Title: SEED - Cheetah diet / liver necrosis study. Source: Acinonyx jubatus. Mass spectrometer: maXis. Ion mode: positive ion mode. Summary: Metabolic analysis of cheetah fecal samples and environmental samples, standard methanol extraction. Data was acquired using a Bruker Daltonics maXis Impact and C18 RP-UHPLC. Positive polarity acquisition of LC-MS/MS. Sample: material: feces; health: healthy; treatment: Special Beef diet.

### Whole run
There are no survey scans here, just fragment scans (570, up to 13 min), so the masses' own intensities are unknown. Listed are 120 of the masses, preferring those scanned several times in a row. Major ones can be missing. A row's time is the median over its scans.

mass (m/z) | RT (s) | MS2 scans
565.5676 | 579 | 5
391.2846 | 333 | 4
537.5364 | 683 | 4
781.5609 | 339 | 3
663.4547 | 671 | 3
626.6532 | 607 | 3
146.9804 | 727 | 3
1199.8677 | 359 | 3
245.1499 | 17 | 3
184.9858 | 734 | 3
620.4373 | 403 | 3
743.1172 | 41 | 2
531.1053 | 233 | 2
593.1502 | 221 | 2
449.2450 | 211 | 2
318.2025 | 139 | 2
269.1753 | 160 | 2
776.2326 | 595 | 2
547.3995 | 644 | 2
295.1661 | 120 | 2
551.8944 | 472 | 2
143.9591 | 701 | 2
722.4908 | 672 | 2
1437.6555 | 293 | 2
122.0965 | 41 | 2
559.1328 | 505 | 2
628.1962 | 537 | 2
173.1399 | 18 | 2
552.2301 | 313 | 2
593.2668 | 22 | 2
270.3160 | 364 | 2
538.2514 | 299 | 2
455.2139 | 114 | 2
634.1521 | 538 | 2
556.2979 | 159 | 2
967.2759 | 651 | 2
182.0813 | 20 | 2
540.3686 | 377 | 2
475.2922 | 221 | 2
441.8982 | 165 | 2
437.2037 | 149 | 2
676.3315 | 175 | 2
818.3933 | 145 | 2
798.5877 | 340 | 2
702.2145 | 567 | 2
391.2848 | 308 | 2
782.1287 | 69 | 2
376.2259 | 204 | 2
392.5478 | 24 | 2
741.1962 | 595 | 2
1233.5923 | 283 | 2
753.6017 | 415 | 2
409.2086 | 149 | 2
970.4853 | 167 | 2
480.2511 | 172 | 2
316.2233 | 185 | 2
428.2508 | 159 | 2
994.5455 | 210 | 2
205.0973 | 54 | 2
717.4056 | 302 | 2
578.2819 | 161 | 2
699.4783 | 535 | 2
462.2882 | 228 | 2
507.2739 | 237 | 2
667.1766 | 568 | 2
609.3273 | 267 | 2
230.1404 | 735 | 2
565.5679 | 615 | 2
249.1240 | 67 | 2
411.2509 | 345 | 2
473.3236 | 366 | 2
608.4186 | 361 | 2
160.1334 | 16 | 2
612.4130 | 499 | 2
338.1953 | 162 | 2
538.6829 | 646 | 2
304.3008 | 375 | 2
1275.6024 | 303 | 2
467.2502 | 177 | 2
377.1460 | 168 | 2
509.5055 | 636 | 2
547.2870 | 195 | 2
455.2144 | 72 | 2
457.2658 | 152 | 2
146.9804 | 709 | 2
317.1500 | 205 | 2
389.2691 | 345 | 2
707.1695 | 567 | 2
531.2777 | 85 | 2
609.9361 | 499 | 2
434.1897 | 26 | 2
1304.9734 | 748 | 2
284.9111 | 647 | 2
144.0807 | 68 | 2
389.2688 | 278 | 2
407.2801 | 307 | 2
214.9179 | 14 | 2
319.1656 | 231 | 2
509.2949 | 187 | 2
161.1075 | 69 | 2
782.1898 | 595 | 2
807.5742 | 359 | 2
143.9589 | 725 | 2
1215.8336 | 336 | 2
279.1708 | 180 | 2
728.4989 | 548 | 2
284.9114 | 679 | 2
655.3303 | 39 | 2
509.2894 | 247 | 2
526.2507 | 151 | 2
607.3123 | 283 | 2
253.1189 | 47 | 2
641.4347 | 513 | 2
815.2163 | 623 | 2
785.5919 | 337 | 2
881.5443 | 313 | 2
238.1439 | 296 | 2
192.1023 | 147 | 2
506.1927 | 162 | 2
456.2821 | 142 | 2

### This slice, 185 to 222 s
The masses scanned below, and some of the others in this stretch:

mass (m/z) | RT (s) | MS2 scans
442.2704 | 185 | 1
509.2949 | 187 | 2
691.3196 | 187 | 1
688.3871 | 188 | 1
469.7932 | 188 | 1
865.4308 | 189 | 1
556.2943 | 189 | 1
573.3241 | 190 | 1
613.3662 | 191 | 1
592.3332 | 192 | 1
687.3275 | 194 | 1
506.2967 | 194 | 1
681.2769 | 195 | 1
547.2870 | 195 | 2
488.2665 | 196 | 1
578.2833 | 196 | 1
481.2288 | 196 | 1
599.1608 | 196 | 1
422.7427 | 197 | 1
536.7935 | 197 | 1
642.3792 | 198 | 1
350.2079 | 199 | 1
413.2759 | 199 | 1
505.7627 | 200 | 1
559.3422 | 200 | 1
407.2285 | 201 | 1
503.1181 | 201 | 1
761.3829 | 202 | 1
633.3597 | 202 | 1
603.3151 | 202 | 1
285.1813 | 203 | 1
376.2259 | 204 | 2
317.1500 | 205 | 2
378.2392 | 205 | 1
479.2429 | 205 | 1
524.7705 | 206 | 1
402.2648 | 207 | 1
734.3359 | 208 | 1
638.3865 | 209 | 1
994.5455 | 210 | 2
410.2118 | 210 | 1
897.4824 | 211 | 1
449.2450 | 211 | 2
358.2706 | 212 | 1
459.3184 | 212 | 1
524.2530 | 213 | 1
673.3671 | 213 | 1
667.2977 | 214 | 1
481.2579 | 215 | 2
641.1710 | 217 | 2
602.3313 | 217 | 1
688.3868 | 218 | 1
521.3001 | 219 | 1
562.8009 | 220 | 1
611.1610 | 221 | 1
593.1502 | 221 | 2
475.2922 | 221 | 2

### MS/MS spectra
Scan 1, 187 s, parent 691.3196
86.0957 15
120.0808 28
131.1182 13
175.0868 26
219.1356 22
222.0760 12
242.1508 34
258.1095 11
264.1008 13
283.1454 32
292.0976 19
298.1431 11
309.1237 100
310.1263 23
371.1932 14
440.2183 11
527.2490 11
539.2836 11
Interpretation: Tentative composition C33H47N4O12+. A better scan would help confirm this. Confidence 0.69.

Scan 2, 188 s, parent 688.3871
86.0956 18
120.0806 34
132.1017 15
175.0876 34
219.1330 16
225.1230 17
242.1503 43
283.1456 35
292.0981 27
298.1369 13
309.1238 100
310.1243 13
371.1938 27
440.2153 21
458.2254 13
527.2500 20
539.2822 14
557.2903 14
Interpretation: Assigned product ions: 309.1238 C18H17N2O3+, 242.1503 C11H20N3O3+. Tentative composition C30H54N7O11+. Confidence 0.53.

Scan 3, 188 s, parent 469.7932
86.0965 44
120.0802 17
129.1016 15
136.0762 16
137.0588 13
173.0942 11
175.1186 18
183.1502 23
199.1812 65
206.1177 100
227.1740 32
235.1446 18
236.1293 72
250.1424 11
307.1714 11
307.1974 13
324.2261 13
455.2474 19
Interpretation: Low-mass fragments fit 136.0762 C8H10NO+, 120.0802 C8H10N+, 86.0965 C5H12N+. Commonly read as 136.0762 (tyrosine immonium), 120.0802 (phenylalanine immonium), 86.0965 (leucine or isoleucine immonium), though other structures fit. No formula scored well. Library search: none.

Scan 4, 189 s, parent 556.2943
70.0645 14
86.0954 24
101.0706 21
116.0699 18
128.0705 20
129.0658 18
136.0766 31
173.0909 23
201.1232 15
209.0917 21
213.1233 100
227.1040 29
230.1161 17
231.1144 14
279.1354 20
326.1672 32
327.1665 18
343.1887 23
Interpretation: Low-mass fragments fit 129.0658 C5H9N2O2+, 128.0705 C6H10NO2+, 116.0699 C5H10NO2+, 101.0706 C4H9N2O+, 70.0645 C4H8N+. No formula scored well. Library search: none.

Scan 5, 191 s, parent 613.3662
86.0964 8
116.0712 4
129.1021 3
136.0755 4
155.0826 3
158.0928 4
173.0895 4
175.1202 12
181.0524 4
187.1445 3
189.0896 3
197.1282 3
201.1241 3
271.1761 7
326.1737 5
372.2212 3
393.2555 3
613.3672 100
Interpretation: Ion C27H49N8O8+, likely [M+H]+ of C27H48N8O8; structure open. Confidence 0.84. Class: Polypeptides. A better scan would help confirm this.

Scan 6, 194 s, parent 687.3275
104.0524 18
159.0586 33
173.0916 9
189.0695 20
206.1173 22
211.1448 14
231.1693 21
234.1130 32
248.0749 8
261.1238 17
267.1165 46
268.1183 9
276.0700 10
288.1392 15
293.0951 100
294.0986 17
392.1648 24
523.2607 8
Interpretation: Low-mass fragments fit 173.0916 C7H13N2O3+. Ranked ion formulas (unconfirmed): C40H51N2O4S2+ 0.22. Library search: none.

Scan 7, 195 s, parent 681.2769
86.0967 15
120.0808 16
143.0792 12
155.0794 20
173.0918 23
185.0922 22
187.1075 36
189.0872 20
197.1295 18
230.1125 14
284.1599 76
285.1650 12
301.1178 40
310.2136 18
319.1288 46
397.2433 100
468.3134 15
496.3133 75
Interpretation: Low-mass fragments fit 173.0918 C7H13N2O3+, 120.0808 C8H10N+, 86.0967 C5H12N+. Commonly read as 120.0808 (phenylalanine immonium), 86.0967 (leucine or isoleucine immonium), though other structures fit. No formula scored well. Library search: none.

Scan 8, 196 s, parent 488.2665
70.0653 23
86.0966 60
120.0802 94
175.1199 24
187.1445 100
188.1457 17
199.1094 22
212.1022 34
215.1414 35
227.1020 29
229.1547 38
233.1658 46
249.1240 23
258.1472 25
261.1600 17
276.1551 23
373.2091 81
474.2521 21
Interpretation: Low-mass fragments fit 120.0802 C8H10N+, 86.0966 C5H12N+, 70.0653 C4H8N+. Commonly read as 120.0802 (phenylalanine immonium), 86.0966 (leucine or isoleucine immonium), 70.0653 (proline immonium), though other structures fit. No formula scored well. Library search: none.

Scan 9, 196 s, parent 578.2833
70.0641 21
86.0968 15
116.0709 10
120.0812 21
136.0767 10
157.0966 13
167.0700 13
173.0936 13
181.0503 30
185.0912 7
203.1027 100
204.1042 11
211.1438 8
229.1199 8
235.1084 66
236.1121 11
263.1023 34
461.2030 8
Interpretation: Fragment formulas: 263.1023 C13H15N2O4+, 235.1084 C12H15N2O3+, 203.1027 C8H15N2O4+, 120.0812 C8H10N+. Ion C27H40N5O9+, likely [M+H]+ of C27H39N5O9; structure open. Confidence 0.86. Class: Polypeptides.

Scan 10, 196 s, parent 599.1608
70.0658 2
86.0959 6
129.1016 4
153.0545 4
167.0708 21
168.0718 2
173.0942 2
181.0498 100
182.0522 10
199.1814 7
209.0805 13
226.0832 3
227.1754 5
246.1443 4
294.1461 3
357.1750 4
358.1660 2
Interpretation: Fragments: 209.0805 C11H13O4+, 181.0498 C9H9O4+, 167.0708 C9H11O3+. Tentative composition C26H31O16+. Confidence 0.53.

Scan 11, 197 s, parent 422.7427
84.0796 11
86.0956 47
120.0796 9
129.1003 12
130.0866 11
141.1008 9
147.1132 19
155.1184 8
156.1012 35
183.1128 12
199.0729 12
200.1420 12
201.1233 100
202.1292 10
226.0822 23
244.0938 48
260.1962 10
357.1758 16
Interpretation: Low-mass fragments fit 155.1184 C8H15N2O+, 147.1132 C6H15N2O2+, 130.0866 C6H12NO2+. No formula scored well. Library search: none.

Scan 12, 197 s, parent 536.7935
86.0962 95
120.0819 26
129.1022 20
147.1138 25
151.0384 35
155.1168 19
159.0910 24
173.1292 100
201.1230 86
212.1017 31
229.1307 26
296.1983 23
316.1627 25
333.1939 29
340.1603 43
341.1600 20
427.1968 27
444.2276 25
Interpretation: Low-mass fragments fit 159.0910 C10H11N2+, 129.1022 C6H13N2O+, 86.0962 C5H12N+. Commonly read as 159.0910 (tryptophan immonium), 86.0962 (leucine or isoleucine immonium), though other structures fit. No formula scored well. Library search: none.

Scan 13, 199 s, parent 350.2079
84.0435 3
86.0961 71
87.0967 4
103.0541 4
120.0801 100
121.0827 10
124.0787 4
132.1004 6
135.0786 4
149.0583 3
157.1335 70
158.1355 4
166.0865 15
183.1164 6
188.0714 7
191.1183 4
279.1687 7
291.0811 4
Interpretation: Assigned product ions: 157.1335 C8H17N2O+, 120.0801 C8H10N+, 86.0961 C5H12N+. [M+H]+ of C18H27N3O4; a weak lead is Ile-Ala-Phe, CCC(C)C(N)C(=O)NC(C)C(=O)NC(Cc1ccccc1)C(=O)O or something close to it. Confidence 0.68. Class: Polypeptides.

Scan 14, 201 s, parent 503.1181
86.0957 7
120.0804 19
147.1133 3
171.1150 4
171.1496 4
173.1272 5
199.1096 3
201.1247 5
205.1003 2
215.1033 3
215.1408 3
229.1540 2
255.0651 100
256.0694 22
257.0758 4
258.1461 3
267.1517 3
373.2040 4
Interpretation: Low-mass fragments fit 120.0804 C8H10N+, 86.0957 C5H12N+. Commonly read as 120.0804 (phenylalanine immonium), though other structures fit. No formula scored well. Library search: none.

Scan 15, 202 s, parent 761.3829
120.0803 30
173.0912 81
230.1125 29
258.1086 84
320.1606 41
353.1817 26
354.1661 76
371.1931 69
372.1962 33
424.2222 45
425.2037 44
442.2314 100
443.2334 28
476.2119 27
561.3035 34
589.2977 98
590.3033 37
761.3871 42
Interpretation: Fragments: 589.2977 C28H41N6O8+, 424.2222 C24H30N3O4+, 173.0912 C7H13N2O3+. Ion C35H53N8O11+, likely [M+H]+ of C35H52N8O11; structure open. Confidence 0.83. Class: Polypeptides.

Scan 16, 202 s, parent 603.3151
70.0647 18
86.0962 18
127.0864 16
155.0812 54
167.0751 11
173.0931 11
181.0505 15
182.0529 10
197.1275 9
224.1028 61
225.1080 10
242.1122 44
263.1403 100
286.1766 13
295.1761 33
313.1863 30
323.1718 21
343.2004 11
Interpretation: Fragments: 323.1718 C15H23N4O4+, 224.1028 C10H14N3O3+, 155.0812 C7H11N2O2+, 86.0962 C5H12N+. Ion C29H43N6O8+, likely [M+H]+ of C29H42N6O8; structure open. Confidence 0.90. Class: Polypeptides.
Ranked candidates for C29H42N6O8 [M+H]+:
CC(C)C(NC(=O)C(CO)NC(=O)C1CCCN1C(=O)CN)C(=O)N1CCCC1C(=O)NC(Cc1ccccc1)C(=O)O (in silico): 18%
other: 82%

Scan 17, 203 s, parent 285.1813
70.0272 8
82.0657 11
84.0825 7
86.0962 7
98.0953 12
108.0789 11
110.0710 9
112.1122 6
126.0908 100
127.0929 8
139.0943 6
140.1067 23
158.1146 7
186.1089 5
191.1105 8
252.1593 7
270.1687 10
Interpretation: Fragment formulas: 140.1067 C8H14NO+, 126.0908 C7H12NO+. Ion C14H25N2O4+, likely [M+H]+ of C14H24N2O4; structure open. Confidence 0.79. Class: Carboxylic acids and derivatives.

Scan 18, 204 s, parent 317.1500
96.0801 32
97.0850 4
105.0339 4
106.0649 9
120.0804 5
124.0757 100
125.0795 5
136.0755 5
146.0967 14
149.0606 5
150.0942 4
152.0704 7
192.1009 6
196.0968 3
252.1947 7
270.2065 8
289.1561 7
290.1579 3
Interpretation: Fragments: 146.0967 C10H12N+, 124.0757 C7H10NO+, 96.0801 C6H10N+. Ion C17H21N2O4+, likely [M+H]+ of C17H20N2O4; structure open. Confidence 0.89. Class: Carboxylic acids and derivatives.

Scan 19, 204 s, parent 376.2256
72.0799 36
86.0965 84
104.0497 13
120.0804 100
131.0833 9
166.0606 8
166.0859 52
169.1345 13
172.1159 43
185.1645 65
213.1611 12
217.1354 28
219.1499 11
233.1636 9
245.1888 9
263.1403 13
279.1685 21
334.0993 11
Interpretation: Low-mass fragments fit 120.0804 C8H10N+, 104.0497 C7H6N+, 86.0965 C5H12N+. Commonly read as 120.0804 (phenylalanine immonium), 86.0965 (leucine or isoleucine immonium), though other structures fit. No formula scored well. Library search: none.

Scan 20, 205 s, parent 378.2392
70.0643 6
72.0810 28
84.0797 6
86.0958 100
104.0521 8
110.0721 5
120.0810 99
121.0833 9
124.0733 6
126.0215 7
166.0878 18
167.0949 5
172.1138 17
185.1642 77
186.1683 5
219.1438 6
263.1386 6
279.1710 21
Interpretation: Peaks explained: 185.1642 C10H21N2O+, 120.0810 C8H10N+, 86.0958 C5H12N+. Ion C20H32N3O4+, likely [M+H]+ of C20H31N3O4; structure open. Confidence 0.97. Class: Polypeptides.
Ranked candidates for C20H31N3O4 [M+H]+:
Val-Leu-Phe, CC(C)CC(NC(=O)C(N)C(C)C)C(=O)NC(Cc1ccccc1)C(=O)O: 19%
Val-Ile-Phe, CCC(C)C(NC(=O)C(N)C(C)C)C(=O)NC(Cc1ccccc1)C(=O)O: 8%
other: 73%

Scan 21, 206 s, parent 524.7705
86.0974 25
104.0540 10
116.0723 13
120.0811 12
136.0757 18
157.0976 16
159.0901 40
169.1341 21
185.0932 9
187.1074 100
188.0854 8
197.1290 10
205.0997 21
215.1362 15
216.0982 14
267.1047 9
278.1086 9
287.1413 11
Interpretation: Low-mass fragments fit 169.1341 C9H17N2O+, 157.0976 C7H13N2O2+, 136.0757 C8H10NO+, 120.0811 C8H10N+. Commonly read as 136.0757 (tyrosine immonium), though other structures fit. No formula scored well. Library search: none.

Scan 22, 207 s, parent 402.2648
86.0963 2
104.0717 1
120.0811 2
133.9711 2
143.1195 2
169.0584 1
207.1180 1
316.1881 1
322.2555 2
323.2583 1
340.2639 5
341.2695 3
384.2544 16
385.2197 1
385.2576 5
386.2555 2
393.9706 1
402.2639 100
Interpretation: Precursor loses H2O to 384.2544. Tentative composition C24H36NO4+. A better scan would help confirm this. Confidence 0.80.
Ranked candidates for C24H35NO4 [M+H]+:
Aspochalasin D, CC1=CC2C=C(C)C(C)C3C(CC(C)C)N=C(O)C23C(=O)C=CC(O)C(O)CC1: 16%
Aspochalasin P, CC1=CC2C=C(C)C(C)C3C(CC(C)C)NC(=O)C23C(=O)CCC(=O)C(O)CC1: 8%
Aspochalasin S, CC1=CC2C=C(C)C(C)C3C(CC(C)C)NC(=O)C23C(=O)CC(O)C(=O)CCC1: 7%
other: 69%

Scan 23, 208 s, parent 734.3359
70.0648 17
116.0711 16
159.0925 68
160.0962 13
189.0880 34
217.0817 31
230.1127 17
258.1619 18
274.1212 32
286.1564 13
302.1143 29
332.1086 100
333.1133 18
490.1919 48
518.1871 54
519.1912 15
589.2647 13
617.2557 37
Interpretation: Peaks explained: 617.2557 C28H37N6O10+, 518.1871 C23H28N5O9+, 217.0817 C8H13N2O5+, 159.0925 C10H11N2+. Ion C33H48N7O12+, likely [M+H]+ of C33H47N7O12; structure open. Confidence 0.86. Class: Polypeptides.

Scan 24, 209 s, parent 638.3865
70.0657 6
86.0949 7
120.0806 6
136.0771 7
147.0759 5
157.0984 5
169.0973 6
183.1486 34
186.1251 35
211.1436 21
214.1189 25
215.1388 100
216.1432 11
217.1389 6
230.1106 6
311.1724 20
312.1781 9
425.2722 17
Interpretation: Fragment formulas: 215.1388 C10H19N2O3+, 183.1486 C10H19N2O+. Ion C30H52N7O8+, likely [M+H]+ of C30H51N7O8; structure open. Confidence 0.89. Class: Polypeptides.

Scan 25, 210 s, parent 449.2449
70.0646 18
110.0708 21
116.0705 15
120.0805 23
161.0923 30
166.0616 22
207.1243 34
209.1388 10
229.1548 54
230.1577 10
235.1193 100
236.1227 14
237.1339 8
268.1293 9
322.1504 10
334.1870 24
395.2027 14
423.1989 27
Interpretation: Probably not a sample metabolite as such: magnesium adduct ion, MgC17H37N4O8+. Confidence 0.81.

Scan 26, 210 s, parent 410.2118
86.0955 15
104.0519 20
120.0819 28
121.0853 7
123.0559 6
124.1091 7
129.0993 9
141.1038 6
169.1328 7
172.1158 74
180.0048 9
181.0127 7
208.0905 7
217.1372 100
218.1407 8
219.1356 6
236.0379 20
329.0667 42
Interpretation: Assigned product ions: 236.0379 C11H10NO3S+, 217.1372 C10H21N2OS+, 172.1158 C9H18NS+. [M+H]+ of C20H31N3O4S; a weak lead is Met-Leu-Phe acetate salt, CSCCC(N)C(=O)NC(CC(C)C)C(=O)NC(Cc1ccccc1)C(=O)O or something close to it. Confidence 0.52. Class: Polypeptides.
Ranked candidates for C20H31N3O4S [M+H]+:
Met-Leu-Phe acetate salt, CSCCC(N)C(=O)NC(CC(C)C)C(=O)NC(Cc1ccccc1)C(=O)O: 20%
Met-Ile-Phe, CCC(C)C(NC(=O)C(N)CCSC)C(=O)NC(Cc1ccccc1)C(=O)O: 8%
other: 72%

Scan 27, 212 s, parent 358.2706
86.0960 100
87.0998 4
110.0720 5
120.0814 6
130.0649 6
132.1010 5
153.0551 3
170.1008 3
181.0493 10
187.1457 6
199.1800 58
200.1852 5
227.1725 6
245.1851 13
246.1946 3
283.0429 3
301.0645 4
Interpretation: Ion C18H36N3O4+, likely [M+H]+ of C18H35N3O4; structure open. Confidence 0.96.
Ranked candidates for C18H35N3O4 [M+H]+:
Leu-leu-leu, CC(C)CC(N)C(=O)NC(CC(C)C)C(=O)NC(CC(C)C)C(=O)O: 15%
Ile-Ile-Ile, CCC(C)C(N)C(=O)NC(C(=O)NC(C(=O)O)C(C)CC)C(C)CC: 4%
other: 81%

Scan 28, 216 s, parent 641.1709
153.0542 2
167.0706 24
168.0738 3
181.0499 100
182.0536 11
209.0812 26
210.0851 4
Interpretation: Assigned ions: 209.0812 C11H13O4+, 181.0499 C9H9O4+, 167.0706 C9H11O3+. Tentative composition C28H33O17+. Confidence 0.67.

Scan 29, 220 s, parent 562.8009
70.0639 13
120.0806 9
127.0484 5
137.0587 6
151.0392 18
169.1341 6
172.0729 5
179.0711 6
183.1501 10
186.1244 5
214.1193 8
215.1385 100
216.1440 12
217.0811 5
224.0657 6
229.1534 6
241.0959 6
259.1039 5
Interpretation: Low-mass fragments fit 169.1341 C9H17N2O+, 120.0806 C8H10N+. No formula scored well. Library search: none.

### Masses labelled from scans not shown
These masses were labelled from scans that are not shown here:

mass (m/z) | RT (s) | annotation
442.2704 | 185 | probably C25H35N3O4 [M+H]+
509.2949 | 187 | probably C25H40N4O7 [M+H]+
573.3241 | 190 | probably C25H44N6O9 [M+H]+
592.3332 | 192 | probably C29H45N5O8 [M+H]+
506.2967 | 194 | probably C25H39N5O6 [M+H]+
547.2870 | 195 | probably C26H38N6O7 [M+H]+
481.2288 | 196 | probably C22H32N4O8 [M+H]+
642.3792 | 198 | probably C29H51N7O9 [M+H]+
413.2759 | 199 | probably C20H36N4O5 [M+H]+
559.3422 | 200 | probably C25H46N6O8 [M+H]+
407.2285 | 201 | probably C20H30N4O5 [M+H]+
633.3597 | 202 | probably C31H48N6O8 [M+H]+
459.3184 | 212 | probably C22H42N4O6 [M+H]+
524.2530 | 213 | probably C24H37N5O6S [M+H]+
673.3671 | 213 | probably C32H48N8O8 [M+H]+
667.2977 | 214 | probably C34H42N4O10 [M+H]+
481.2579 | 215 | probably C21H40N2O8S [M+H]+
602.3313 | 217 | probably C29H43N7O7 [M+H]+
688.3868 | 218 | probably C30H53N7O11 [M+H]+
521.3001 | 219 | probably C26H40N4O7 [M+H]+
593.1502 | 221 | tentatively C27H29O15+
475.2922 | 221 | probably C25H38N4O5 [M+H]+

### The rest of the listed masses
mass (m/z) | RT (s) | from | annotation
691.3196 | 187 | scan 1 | tentatively C33H47N4O12+
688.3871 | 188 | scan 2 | tentatively C30H54N7O11+
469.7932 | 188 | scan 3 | unassigned
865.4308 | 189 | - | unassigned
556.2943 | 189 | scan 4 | unassigned
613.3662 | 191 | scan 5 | probably C27H48N8O8 [M+H]+
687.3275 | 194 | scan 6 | unassigned
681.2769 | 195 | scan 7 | unassigned
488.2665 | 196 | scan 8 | unassigned
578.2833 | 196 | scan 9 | probably C27H39N5O9 [M+H]+
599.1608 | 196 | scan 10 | tentatively C26H31O16+
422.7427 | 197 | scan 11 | unassigned
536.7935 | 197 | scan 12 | unassigned
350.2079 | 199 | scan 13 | tentatively Ile-Ala-Phe or an isomer, C18H27N3O4 [M+H]+
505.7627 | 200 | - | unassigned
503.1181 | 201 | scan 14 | unassigned
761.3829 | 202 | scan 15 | probably C35H52N8O11 [M+H]+
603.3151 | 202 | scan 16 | probably C29H42N6O8 [M+H]+
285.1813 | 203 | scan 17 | probably C14H24N2O4 [M+H]+
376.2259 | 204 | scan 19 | unassigned
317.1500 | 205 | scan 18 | probably C17H20N2O4 [M+H]+
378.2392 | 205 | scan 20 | probably C20H31N3O4 [M+H]+
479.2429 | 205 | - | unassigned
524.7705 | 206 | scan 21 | unassigned
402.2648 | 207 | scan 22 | tentatively C24H36NO4+
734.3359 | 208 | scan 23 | probably C33H47N7O12 [M+H]+
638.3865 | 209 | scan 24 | probably C30H51N7O8 [M+H]+
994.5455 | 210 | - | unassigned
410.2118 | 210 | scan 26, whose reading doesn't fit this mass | unassigned
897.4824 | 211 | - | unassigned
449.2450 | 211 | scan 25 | probably a magnesium adduct ion
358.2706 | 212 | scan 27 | probably C18H35N3O4 [M+H]+
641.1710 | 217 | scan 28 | tentatively C28H33O17+
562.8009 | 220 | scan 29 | unassigned
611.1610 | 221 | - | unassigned